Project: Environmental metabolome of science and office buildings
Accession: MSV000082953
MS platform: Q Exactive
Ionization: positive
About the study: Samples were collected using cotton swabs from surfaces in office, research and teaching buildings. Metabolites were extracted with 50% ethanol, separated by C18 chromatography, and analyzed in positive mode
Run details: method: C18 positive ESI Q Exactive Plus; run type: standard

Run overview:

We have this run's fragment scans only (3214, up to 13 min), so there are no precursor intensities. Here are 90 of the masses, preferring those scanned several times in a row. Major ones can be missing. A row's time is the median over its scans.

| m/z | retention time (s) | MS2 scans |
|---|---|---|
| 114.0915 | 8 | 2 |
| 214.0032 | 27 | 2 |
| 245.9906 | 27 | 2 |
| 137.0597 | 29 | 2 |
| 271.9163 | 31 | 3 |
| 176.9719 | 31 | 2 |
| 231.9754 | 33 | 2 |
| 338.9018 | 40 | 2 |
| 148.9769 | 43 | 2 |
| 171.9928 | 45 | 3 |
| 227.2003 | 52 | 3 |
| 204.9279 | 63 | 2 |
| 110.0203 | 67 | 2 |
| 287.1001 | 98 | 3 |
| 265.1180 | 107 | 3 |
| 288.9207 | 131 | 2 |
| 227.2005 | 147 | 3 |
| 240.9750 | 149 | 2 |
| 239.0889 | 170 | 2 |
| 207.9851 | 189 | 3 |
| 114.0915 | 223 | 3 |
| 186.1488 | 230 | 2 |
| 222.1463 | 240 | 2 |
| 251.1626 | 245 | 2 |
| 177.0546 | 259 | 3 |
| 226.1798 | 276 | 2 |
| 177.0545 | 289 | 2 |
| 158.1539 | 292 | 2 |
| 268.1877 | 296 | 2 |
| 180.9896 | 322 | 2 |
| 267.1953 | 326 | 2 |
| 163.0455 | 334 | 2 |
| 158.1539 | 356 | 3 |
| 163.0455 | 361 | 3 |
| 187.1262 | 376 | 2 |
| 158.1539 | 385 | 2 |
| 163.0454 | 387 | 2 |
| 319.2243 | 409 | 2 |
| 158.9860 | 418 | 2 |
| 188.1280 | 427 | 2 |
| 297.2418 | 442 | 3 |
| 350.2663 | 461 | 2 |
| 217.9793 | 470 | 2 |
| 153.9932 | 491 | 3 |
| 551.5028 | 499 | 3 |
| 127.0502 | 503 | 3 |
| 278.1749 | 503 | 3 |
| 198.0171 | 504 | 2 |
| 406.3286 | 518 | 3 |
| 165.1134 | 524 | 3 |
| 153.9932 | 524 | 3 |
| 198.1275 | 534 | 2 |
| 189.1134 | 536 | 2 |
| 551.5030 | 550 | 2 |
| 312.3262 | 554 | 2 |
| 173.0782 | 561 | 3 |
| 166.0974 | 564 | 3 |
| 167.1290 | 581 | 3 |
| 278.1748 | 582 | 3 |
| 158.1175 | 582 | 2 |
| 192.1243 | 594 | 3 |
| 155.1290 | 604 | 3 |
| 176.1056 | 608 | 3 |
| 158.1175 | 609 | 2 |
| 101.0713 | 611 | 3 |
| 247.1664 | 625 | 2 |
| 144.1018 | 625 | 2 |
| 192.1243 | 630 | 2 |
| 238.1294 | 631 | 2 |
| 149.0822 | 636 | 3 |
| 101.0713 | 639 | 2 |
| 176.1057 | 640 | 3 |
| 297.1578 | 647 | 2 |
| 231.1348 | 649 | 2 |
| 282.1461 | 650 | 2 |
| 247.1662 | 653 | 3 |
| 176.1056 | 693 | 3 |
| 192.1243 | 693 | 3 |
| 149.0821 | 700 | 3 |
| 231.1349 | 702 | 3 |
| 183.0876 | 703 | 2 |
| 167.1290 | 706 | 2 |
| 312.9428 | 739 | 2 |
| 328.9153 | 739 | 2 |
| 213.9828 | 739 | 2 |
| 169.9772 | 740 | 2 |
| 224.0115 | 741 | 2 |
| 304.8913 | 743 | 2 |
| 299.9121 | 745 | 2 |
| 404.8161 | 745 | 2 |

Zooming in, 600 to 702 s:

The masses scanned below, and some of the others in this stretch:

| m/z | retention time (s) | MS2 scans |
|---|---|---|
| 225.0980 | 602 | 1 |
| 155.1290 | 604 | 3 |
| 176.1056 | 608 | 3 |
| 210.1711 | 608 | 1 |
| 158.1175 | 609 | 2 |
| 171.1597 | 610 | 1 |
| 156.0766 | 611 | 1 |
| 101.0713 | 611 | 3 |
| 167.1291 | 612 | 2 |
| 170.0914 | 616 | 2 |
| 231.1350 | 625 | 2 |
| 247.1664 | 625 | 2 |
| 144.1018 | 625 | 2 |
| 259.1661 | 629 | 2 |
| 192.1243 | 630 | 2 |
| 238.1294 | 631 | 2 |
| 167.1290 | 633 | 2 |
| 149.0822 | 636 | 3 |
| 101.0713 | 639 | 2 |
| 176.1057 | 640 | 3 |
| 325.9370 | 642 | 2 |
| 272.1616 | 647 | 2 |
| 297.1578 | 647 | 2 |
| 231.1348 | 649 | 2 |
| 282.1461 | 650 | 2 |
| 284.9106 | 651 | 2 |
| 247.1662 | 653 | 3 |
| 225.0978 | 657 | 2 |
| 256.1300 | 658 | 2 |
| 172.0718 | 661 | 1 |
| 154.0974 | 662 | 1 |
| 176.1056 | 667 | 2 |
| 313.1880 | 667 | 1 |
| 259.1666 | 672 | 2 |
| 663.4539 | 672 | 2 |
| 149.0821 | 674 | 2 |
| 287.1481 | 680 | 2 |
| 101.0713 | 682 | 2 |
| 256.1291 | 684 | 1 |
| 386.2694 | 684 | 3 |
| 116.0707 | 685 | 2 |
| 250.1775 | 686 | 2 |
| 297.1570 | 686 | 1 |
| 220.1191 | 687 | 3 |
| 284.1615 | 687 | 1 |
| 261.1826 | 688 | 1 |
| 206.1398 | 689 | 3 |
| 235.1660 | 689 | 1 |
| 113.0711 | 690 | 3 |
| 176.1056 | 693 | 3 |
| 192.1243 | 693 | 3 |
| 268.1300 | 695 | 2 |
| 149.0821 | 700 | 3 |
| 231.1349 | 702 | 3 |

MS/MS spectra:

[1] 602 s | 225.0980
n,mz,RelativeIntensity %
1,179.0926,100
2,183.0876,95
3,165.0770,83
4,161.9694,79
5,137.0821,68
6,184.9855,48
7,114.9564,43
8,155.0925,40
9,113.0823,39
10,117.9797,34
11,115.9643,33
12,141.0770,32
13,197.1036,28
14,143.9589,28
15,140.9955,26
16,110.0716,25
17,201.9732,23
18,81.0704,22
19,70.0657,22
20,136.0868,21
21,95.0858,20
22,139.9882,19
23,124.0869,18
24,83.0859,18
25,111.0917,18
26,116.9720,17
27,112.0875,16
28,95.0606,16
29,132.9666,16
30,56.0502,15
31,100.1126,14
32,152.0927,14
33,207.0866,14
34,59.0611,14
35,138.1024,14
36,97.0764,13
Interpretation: C9H13N4O3+; most likely C9H12N4O3 as [M+H]+. No structure assigned. (p = 0.71).
Annotated peaks: 197.1036 C8H13N4O2+ (CO lost); 183.0876 C7H11N4O2+ (C2H2O lost); 179.0926 C8H11N4O+ (CH2O2 lost); 165.0770 C7H9N4O+ (C2H4O2 lost); 155.0925 C6H11N4O+ (C3H2O2 lost); 141.0770 C5H9N4O+ (C4H4O2 lost); 138.1024 C7H12N3+ (C2HNO3 lost); 137.0821 C6H9N4+ (C3H4O3 lost); 136.0868 C7H10N3+ (C2H3NO3 lost); 124.0869 C6H10N3+; 113.0823 C4H9N4+; 112.0875 C5H10N3+; 111.0917 C6H11N2+; 110.0716 C5H8N3+; 97.0764 C5H9N2+; 95.0858 C7H11+; 95.0606 C5H7N2+; 83.0859 C6H11+; 81.0704 C6H9+; 70.0657 C4H8N+; 59.0611 C2H7N2+; 56.0502 C3H6N+

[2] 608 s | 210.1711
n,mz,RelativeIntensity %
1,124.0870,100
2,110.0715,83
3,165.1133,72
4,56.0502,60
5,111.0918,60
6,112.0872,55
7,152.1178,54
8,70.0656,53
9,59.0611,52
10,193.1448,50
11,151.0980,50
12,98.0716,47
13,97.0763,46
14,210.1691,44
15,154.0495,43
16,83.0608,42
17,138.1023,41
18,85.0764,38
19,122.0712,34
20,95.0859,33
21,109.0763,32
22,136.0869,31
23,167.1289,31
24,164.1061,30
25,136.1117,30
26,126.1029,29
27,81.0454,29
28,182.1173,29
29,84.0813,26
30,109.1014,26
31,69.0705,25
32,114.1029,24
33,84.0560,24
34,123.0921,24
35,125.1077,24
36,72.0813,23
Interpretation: Tentative composition C10H20N5+. Another ion of the same compound would help confirm this. (p = 0.83).
Annotated peaks: 193.1448 C10H17N4+ (NH3 lost); 167.1289 C8H15N4+ (C2H5N lost); 165.1133 C8H13N4+ (C2H7N lost); 164.1061 C8H12N4+•; 152.1178 C8H14N3+ (C2H6N2 lost); 151.0980 C7H11N4+ (C3H9N lost); 138.1023 C7H12N3+ (C3H8N2 lost); 136.0869 C7H10N3+ (C3H10N2 lost); 126.1029 C6H12N3+ (C4H8N2 lost); 125.1077 C7H13N2+ (C3H7N3 lost); 124.0870 C6H10N3+ (C4H10N2 lost); 123.0921 C7H11N2+ (C3H9N3 lost); 122.0712 C6H8N3+ (C4H12N2 lost); 114.1029 C5H12N3+ (C5H8N2 lost); 112.0872 C5H10N3+ (C5H10N2 lost); 111.0918 C6H11N2+ (C4H9N3 lost); 110.0715 C5H8N3+; 109.0763 C6H9N2+; 98.0716 C4H8N3+; 97.0763 C5H9N2+; 95.0859 C7H11+; 85.0764 C4H9N2+; 84.0813 C5H10N+; 84.0560 C3H6N3+; 83.0608 C4H7N2+; 81.0454 C4H5N2+; 72.0813 C4H10N+; 70.0656 C4H8N+; 69.0705 C5H9+; 59.0611 C2H7N2+; 56.0502 C3H6N+

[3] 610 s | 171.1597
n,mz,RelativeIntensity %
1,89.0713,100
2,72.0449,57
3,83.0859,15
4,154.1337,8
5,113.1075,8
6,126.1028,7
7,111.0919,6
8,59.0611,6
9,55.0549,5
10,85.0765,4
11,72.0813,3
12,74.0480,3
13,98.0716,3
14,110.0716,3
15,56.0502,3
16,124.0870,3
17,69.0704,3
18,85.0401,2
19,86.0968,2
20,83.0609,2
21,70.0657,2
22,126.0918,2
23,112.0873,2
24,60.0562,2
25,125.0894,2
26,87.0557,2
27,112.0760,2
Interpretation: Fragments with one fitting formula: 154.1337 C8H16N3+, 126.1028 C6H12N3+, 113.1075 C6H13N2+, 111.0919 C6H11N2+. Formula: undetermined. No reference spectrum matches.

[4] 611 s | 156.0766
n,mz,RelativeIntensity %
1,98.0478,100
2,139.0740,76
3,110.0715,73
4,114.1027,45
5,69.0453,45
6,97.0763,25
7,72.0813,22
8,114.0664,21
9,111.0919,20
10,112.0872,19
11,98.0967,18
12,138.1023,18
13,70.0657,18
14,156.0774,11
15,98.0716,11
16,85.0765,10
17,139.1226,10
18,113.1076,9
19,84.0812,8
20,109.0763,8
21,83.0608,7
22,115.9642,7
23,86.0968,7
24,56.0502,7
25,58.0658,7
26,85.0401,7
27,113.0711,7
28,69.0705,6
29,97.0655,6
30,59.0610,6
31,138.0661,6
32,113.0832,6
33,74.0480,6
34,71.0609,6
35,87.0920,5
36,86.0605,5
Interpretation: C6H10N3O2+; most likely C6H9N3O2 as [M+H]+. No structure assigned. (p = 0.78).
Annotated peaks: 156.0774 C6H10N3O2+ precursor; 139.0740 C6H9N3O+•; 138.0661 C6H8N3O+ (H2O lost); 114.0664 C4H8N3O+ (C2H2O lost); 113.0711 C5H9N2O+ (HNCO lost); 112.0872 C5H10N3+ (CO2 lost); 110.0715 C5H8N3+ (CH2O2 lost); 98.0716 C4H8N3+ (C2H2O2 lost); 97.0763 C5H9N2+ (CHNO2 lost); 86.0605 C4H8NO+ (C2H2N2O lost); 85.0765 C4H9N2+ (C2HNO2 lost); 85.0401 C3H5N2O+ (C3H5NO lost); 84.0812 C5H10N+ (CN2O2 lost); 83.0608 C4H7N2+ (C2H3NO2 lost); 72.0813 C4H10N+ (C2N2O2 lost); 71.0609 C3H7N2+ (C3H3NO2 lost); 70.0657 C4H8N+ (C2H2N2O2 lost); 69.0705 C5H9+ (CHN3O2 lost); 69.0453 C3H5N2+ (C3H5NO2 lost); 59.0610 C2H7N2+ (C4H3NO2 lost); 58.0658 C3H8N+ (C3H2N2O2 lost); 56.0502 C3H6N+
Structure candidates for C6H9N3O2 [M+H]+, most likely first: histidine, NC(Cc1c[nH]cn1)C(=O)O (22%); none of these (78%)

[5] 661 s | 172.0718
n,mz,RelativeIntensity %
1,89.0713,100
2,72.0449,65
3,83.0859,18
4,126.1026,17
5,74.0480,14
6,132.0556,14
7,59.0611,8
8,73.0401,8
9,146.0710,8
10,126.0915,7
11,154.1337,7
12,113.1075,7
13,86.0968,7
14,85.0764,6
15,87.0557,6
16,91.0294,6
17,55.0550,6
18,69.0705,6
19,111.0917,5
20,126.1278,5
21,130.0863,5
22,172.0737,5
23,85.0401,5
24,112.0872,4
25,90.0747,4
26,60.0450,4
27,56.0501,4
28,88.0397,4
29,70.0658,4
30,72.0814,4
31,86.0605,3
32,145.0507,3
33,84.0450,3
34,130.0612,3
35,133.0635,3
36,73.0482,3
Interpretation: C6H10N3O3+; most likely C6H9N3O3 as [M+H]+. No structure assigned. (p = 0.84).
Annotated peaks: 172.0737 C6H10N3O3+ precursor; 91.0294 C5H3N2+; 89.0713 C3H9N2O+ (C3HNO2 lost); 87.0557 C3H7N2O+ (C3H3NO2 lost); 85.0764 C4H9N2+ (C2HNO3 lost); 85.0401 C3H5N2O+ (C3H5NO2 lost); 73.0401 C2H5N2O+ (C4H5NO2 lost); 72.0449 C3H6NO+; 69.0705 C5H9+; 60.0450 C2H6NO+; 59.0611 C2H7N2+; 55.0550 C4H7+
Structure candidates for C6H9N3O3 [M+H]+, most likely first: 6-diazo-5-oxo-L-norleucine, [N-]=[N+]=CC(=O)CCC(N)C(=O)O (12%); none of these (88%)

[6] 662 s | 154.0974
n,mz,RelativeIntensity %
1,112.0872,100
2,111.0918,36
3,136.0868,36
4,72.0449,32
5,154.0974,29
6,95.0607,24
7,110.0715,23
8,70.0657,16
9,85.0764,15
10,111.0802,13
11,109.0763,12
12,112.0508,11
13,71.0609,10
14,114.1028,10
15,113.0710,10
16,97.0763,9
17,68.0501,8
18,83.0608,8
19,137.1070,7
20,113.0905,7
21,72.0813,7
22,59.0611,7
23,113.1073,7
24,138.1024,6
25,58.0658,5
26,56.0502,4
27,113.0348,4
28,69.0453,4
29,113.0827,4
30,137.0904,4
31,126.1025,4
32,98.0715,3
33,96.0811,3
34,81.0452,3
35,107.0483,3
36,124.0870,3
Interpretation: C7H12N3O+; most likely C7H11N3O as [M+H]+. No structure assigned. (p = 0.83).
Annotated peaks: 154.0974 C7H12N3O+ precursor; 136.0868 C7H10N3+ (H2O lost); 113.0710 C5H9N2O+ (C2H3N lost); 112.0872 C5H10N3+ (C2H2O lost); 112.0508 C4H6N3O+ (C3H6 lost); 111.0918 C6H11N2+ (HNCO lost); 110.0715 C5H8N3+ (C2H4O lost); 109.0763 C6H9N2+ (CH3NO lost); 97.0763 C5H9N2+ (C2H3NO lost); 95.0607 C5H7N2+ (C2H5NO lost); 85.0764 C4H9N2+ (C3H3NO lost); 83.0608 C4H7N2+ (C3H5NO lost); 72.0813 C4H10N+ (C3H2N2O lost); 72.0449 C3H6NO+ (C4H6N2 lost); 71.0609 C3H7N2+ (C4H5NO lost); 70.0657 C4H8N+ (C3H4N2O lost); 68.0501 C4H6N+ (C3H6N2O lost); 59.0611 C2H7N2+ (C5H5NO lost); 58.0658 C3H8N+ (C4H4N2O lost); 56.0502 C3H6N+ (C4H6N2O lost)
Structure candidates for C7H11N3O [M+H]+, most likely first: N-Acetylhistamine, CC(=O)NCCc1c[nH]cn1 (31%); none of these (69%)

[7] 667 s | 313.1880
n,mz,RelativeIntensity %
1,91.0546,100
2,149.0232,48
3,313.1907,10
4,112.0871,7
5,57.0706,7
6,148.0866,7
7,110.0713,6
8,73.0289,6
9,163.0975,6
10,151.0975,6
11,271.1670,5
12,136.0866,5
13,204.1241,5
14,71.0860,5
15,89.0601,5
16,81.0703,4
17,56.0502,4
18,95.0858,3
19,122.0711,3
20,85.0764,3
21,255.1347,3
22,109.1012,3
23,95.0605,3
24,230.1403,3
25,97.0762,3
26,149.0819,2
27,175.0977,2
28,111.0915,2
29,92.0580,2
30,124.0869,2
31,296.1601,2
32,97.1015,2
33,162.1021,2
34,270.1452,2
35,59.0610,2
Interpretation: Fragments with one fitting formula: 136.0866 C7H10N3+, 112.0871 C5H10N3+, 110.0713 C5H8N3+, 91.0546 C7H7+, 73.0289 C3H5O2+. Formula: undetermined. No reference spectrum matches.

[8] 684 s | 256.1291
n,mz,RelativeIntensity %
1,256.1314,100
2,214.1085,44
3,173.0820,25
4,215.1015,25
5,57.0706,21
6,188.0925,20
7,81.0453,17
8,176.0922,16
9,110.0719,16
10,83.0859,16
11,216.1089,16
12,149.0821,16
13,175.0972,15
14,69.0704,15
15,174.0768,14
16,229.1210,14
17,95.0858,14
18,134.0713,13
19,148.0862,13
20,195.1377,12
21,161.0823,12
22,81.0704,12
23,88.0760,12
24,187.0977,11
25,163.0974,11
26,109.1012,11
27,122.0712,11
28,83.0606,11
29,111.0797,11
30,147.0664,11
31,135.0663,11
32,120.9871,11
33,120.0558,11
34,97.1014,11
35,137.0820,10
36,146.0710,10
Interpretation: Losses from the precursor: C6H10O4 to 110.0719. Fragments with one fitting formula: 161.0823 C8H9N4+, 149.0821 C7H9N4+, 147.0664 C7H7N4+, 137.0820 C6H9N4+, 135.0663 C6H7N4+, 134.0713 C7H8N3+, 122.0712 C6H8N3+, 120.0558 C6H6N3+, 110.0719 C5H8N3+, 109.1012 C8H13+, 97.1014 C7H13+, 95.0858 C7H11+, 88.0760 C4H10NO+, 83.0859 C6H11+, 83.0606 C4H7N2+, 81.0704 C6H9+, 81.0453 C4H5N2+, 69.0704 C5H9+. Formula: undetermined. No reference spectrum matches.

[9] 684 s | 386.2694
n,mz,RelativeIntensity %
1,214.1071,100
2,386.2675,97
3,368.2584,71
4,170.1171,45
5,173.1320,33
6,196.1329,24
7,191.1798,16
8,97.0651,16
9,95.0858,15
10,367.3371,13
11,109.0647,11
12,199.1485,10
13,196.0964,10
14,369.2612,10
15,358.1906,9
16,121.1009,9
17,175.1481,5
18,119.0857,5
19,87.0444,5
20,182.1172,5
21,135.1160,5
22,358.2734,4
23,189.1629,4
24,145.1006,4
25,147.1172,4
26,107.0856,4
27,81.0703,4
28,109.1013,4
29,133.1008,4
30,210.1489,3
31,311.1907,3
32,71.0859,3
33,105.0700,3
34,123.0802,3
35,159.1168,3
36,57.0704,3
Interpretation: C24H36NO3+; most likely C24H35NO3 as [M+H]+. No structure assigned. (p = 0.90).
Annotated peaks: 386.2675 C24H36NO3+ precursor; 368.2584 C24H34NO2+ (H2O lost); 358.2734 C23H36NO2+ (CO lost); 199.1485 C15H19+; 196.1329 C11H18NO2+; 196.0964 C10H14NO3+; 191.1798 C14H23+; 182.1172 C10H16NO2+; 175.1481 C13H19+; 173.1320 C13H17+; 170.1171 C9H16NO2+; 145.1006 C11H13+; 121.1009 C9H13+; 119.0857 C9H11+; 109.0647 C7H9O+; 97.0651 C6H9O+; 95.0858 C7H11+; 87.0444 C4H7O2+

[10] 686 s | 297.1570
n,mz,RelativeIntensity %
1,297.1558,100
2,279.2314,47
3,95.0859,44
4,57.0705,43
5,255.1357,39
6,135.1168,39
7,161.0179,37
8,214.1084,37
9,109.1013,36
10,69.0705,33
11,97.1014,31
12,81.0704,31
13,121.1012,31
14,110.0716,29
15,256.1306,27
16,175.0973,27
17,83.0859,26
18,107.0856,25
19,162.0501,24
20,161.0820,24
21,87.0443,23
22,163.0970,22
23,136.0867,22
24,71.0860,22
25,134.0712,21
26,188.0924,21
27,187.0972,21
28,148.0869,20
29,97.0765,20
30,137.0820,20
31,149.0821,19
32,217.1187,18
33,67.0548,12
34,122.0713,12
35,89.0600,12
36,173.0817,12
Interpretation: Fragments with one fitting formula: 163.0970 C7H15O4+, 161.0820 C8H9N4+, 149.0821 C7H9N4+, 148.0869 C8H10N3+, 137.0820 C6H9N4+, 136.0867 C7H10N3+, 135.1168 C10H15+, 134.0712 C7H8N3+, 122.0713 C6H8N3+, 121.1012 C9H13+, 110.0716 C5H8N3+, 109.1013 C8H13+, 107.0856 C8H11+, 97.1014 C7H13+, 97.0765 C5H9N2+, 95.0859 C7H11+, 89.0600 C4H9O2+, 87.0443 C4H7O2+, 83.0859 C6H11+, 81.0704 C6H9+, 71.0860 C5H11+, 69.0705 C5H9+, 67.0548 C5H7+, 57.0705 C4H9+. Formula: undetermined. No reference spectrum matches.

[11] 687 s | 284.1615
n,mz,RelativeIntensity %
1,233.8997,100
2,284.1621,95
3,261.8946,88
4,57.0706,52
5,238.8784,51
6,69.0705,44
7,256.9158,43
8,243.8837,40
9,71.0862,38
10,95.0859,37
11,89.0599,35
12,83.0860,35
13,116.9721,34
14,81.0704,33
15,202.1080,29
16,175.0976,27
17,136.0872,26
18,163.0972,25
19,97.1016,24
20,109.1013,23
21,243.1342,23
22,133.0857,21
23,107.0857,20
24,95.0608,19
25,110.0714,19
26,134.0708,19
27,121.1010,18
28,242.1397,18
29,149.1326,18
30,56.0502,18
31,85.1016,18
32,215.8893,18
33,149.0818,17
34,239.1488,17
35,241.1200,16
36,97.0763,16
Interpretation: Tentative composition C16H23NNaO2+. Another ion of the same compound would help confirm this. (p = 0.76).
Annotated peaks: 284.1621 C16H23NNaO2+ precursor; 241.1200 C14H18NaO2+ (C2H5N lost); 149.1326 C11H17+; 121.1010 C9H13+; 109.1013 C8H13+; 107.0857 C8H11+; 97.1016 C7H13+; 95.0859 C7H11+; 85.1016 C6H13+; 83.0860 C6H11+; 81.0704 C6H9+; 71.0862 C5H11+; 69.0705 C5H9+; 57.0706 C4H9+; 56.0502 C3H6N+

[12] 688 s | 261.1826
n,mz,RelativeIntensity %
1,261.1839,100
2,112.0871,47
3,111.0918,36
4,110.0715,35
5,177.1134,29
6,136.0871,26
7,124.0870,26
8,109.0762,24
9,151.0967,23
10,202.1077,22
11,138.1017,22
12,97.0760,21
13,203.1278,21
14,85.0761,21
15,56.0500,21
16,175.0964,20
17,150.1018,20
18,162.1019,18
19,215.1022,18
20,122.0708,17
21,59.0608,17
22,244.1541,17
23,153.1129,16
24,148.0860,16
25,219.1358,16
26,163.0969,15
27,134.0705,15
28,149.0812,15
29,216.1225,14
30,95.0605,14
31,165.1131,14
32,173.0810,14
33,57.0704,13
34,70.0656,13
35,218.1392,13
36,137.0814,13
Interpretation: Losses from the precursor: C3H6 to 219.1358. Fragments with one fitting formula: 173.0810 C8H13O4+, 163.0969 C7H15O4+, 151.0967 C6H15O4+, 149.0812 C6H13O4+, 137.0814 C5H13O4+, 136.0871 C7H10N3+, 124.0870 C6H10N3+, 112.0871 C5H10N3+, 111.0918 C6H11N2+, 110.0715 C5H8N3+, 97.0760 C5H9N2+, 85.0761 C4H9N2+, 70.0656 C4H8N+, 59.0608 C2H7N2+, 57.0704 C4H9+, 56.0500 C3H6N+. Candidate ion formulas, none certain: C13H21N6+ 0.42. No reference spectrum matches.

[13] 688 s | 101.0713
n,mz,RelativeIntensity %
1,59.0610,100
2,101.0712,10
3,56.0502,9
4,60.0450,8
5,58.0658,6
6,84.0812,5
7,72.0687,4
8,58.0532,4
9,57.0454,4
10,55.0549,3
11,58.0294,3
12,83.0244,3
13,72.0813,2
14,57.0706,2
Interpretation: C4H9N2O+; most likely C4H8N2O as [M+H]+. No structure assigned. (p = 0.81).
Annotated peaks: 101.0712 C4H9N2O+ precursor; 60.0450 C2H6NO+ (C2H3N lost); 59.0610 C2H7N2+ (C2H2O lost); 58.0658 C3H8N+ (HNCO lost); 56.0502 C3H6N+ (CH3NO lost)

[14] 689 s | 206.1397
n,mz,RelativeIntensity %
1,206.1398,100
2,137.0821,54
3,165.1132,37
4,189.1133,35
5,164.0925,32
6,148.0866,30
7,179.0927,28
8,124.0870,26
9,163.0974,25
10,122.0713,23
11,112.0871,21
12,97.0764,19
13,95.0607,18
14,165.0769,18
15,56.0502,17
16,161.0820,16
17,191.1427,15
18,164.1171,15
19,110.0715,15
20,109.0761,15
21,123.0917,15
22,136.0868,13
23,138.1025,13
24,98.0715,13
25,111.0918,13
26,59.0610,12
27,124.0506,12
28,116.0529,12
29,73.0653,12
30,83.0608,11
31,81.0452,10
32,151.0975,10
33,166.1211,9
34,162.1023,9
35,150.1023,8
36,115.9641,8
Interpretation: Tentative composition C10H16N5+. (p = 0.88).
Annotated peaks: 206.1398 C10H16N5+ precursor; 189.1133 C10H13N4+ (NH3 lost); 166.1211 C8H14N4+•; 165.1132 C8H13N4+ (C2H3N lost); 164.0925 C7H10N5+ (C3H6 lost); 163.0974 C8H11N4+ (C2H5N lost); 162.1023 C9H12N3+ (CH4N2 lost); 161.0820 C8H9N4+ (C2H7N lost); 151.0975 C7H11N4+ (C3H5N lost); 150.1023 C8H12N3+ (C2H4N2 lost); 148.0866 C8H10N3+ (C2H6N2 lost); 138.1025 C7H12N3+ (C3H4N2 lost); 137.0821 C6H9N4+ (C4H7N lost); 136.0868 C7H10N3+ (C3H6N2 lost); 124.0870 C6H10N3+ (C4H6N2 lost); 123.0917 C7H11N2+ (C3H5N3 lost); 122.0713 C6H8N3+ (C4H8N2 lost); 112.0871 C5H10N3+ (C5H6N2 lost); 111.0918 C6H11N2+ (C4H5N3 lost); 110.0715 C5H8N3+ (C5H8N2 lost); 109.0761 C6H9N2+ (C4H7N3 lost); 98.0715 C4H8N3+; 97.0764 C5H9N2+; 95.0607 C5H7N2+; 83.0608 C4H7N2+; 81.0452 C4H5N2+; 59.0610 C2H7N2+; 56.0502 C3H6N+

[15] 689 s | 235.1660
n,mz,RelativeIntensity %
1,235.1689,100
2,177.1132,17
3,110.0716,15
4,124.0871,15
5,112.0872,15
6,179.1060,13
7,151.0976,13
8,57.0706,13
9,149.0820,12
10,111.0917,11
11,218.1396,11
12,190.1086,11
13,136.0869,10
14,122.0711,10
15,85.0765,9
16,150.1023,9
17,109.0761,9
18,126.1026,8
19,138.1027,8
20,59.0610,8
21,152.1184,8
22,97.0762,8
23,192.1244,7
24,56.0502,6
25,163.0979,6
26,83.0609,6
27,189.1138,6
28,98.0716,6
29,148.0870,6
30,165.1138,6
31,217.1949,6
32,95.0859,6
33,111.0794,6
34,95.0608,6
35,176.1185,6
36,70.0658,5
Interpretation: Losses from the precursor: NH3 to 218.1396, C2H7N to 190.1086. Fragments with one fitting formula: 165.1138 C8H13N4+, 163.0979 C8H11N4+, 152.1184 C8H14N3+, 150.1023 C8H12N3+, 149.0820 C7H9N4+, 148.0870 C8H10N3+, 138.1027 C7H12N3+, 136.0869 C7H10N3+, 126.1026 C6H12N3+, 124.0871 C6H10N3+, 122.0711 C6H8N3+, 112.0872 C5H10N3+, 110.0716 C5H8N3+, 98.0716 C4H8N3+, 95.0859 C7H11+, 85.0765 C4H9N2+, 70.0658 C4H8N+, 59.0610 C2H7N2+. Candidate ion formulas, none certain: C11H19N6+ 0.48. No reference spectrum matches.

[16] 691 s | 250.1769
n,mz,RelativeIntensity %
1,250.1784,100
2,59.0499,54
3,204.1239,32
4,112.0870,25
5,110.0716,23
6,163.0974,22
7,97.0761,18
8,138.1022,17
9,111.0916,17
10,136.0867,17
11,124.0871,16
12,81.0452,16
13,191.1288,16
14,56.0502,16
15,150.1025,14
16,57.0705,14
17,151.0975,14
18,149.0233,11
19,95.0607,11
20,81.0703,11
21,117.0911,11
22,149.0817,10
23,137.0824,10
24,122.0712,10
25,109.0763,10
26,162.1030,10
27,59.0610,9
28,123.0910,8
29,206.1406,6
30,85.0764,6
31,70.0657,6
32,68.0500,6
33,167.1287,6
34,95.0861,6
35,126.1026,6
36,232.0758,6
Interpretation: Tentative composition C13H25NNaO2+. Another ion of the same compound would help confirm this. (p = 0.69).
Annotated peaks: 250.1784 C13H25NNaO2+ precursor; 117.0911 C6H13O2+; 95.0861 C7H11+; 81.0703 C6H9+; 70.0657 C4H8N+; 68.0500 C4H6N+; 59.0499 C3H7O+; 57.0705 C4H9+; 56.0502 C3H6N+

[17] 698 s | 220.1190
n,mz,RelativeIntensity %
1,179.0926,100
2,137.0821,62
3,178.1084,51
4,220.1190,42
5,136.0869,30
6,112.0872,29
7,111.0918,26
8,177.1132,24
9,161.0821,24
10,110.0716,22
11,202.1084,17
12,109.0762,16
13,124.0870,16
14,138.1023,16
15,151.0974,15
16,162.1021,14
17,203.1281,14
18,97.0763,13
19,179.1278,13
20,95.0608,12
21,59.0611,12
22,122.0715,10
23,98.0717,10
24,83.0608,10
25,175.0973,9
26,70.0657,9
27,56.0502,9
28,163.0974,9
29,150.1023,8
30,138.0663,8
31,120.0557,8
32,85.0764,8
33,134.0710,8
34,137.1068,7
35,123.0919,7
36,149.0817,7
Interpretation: Tentative composition C10H14N5O+. (p = 0.69).
Annotated peaks: 220.1190 C10H14N5O+ precursor; 202.1084 C10H12N5+ (H2O lost); 179.0926 C8H11N4O+ (C2H3N lost); 178.1084 C8H12N5+ (C2H2O lost); 175.0973 C9H11N4+ (CH3NO lost); 163.0974 C8H11N4+ (C2H3NO lost); 162.1021 C9H12N3+ (CH2N2O lost); 161.0821 C8H9N4+ (C2H5NO lost); 151.0974 C7H11N4+ (C3H3NO lost); 150.1023 C8H12N3+ (C2H2N2O lost); 149.0817 C7H9N4+ (C3H5NO lost); 138.1023 C7H12N3+ (C3H2N2O lost); 138.0663 C6H8N3O+ (C4H6N2 lost); 137.1068 C8H13N2+ (C2HN3O lost); 137.0821 C6H9N4+ (C4H5NO lost); 136.0869 C7H10N3+ (C3H4N2O lost); 134.0710 C7H8N3+ (C3H6N2O lost); 124.0870 C6H10N3+ (C4H4N2O lost); 123.0919 C7H11N2+ (C3H3N3O lost); 122.0715 C6H8N3+ (C4H6N2O lost); 120.0557 C6H6N3+; 112.0872 C5H10N3+; 111.0918 C6H11N2+; 110.0716 C5H8N3+; 109.0762 C6H9N2+; 98.0717 C4H8N3+; 97.0763 C5H9N2+; 95.0608 C5H7N2+; 85.0764 C4H9N2+; 83.0608 C4H7N2+; 70.0657 C4H8N+; 59.0611 C2H7N2+; 56.0502 C3H6N+

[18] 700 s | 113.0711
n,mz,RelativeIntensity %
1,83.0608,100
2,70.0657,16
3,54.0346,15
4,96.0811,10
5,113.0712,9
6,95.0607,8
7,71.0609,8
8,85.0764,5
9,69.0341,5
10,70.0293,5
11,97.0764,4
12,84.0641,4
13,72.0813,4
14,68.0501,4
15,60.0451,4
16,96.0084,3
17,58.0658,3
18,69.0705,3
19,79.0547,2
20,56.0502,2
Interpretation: C5H9N2O+; most likely C5H8N2O as [M+H]+. No structure assigned. (p = 0.77).
Annotated peaks: 113.0712 C5H9N2O+ precursor; 95.0607 C5H7N2+ (H2O lost); 85.0764 C4H9N2+ (CO lost); 83.0608 C4H7N2+ (CH2O lost); 71.0609 C3H7N2+ (C2H2O lost); 70.0657 C4H8N+ (HNCO lost); 70.0293 C3H4NO+ (C2H5N lost); 69.0341 C4H5O+ (CH4N2 lost); 54.0346 C3H4N+ (C2H5NO lost)

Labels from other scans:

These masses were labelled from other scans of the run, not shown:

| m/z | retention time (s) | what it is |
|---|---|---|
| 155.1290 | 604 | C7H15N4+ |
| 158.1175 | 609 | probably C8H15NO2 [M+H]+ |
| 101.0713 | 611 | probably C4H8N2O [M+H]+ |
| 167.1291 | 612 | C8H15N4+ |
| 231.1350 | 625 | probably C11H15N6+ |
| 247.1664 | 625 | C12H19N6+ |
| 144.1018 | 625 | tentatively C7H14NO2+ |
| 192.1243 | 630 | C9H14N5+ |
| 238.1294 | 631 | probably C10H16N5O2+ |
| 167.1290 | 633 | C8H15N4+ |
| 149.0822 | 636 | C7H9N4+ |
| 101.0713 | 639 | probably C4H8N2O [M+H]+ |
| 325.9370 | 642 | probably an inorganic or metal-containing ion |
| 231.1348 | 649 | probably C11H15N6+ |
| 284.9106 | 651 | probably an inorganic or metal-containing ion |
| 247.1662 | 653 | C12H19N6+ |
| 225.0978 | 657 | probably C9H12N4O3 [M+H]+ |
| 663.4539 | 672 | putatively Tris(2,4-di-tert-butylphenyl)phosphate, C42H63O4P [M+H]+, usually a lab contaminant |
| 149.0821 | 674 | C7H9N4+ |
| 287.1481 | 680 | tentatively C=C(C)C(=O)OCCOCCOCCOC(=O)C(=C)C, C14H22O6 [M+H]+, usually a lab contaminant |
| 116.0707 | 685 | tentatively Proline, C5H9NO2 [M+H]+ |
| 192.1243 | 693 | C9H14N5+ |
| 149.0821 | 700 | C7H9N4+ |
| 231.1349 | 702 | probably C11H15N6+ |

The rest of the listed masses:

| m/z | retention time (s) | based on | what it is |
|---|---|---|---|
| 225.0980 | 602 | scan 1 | probably C9H12N4O3 [M+H]+ |
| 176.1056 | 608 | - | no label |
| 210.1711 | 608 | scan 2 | tentatively C10H20N5+ |
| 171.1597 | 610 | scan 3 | no label |
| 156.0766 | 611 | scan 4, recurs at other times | probably C6H9N3O2 [M+H]+ (perhaps background, or a peak's tail) |
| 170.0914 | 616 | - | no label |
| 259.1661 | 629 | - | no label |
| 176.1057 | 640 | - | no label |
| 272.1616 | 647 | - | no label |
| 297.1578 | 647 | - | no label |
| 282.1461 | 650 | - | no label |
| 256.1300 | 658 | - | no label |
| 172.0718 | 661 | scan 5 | probably C6H9N3O3 [M+H]+ |
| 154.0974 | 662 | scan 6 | probably C7H11N3O [M+H]+ |
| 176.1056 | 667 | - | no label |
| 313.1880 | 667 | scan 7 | no label |
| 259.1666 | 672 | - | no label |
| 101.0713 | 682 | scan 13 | probably C4H8N2O [M+H]+ |
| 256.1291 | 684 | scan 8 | no label |
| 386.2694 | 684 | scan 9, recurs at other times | probably C24H35NO3 [M+H]+ (perhaps background, or a peak's tail) |
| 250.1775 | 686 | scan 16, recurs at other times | tentatively C13H25NNaO2+ (perhaps background, or a peak's tail) |
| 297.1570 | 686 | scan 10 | no label |
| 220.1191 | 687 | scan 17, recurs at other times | tentatively C10H14N5O+ (perhaps background, or a peak's tail) |
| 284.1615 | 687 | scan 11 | tentatively C16H23NNaO2+ |
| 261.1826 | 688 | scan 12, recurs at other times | no label (perhaps background, or a peak's tail) |
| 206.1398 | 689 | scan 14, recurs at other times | tentatively C10H16N5+ (perhaps background, or a peak's tail) |
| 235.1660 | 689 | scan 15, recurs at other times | no label (perhaps background, or a peak's tail) |
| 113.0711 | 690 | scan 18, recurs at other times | probably C5H8N2O [M+H]+ (perhaps background, or a peak's tail) |
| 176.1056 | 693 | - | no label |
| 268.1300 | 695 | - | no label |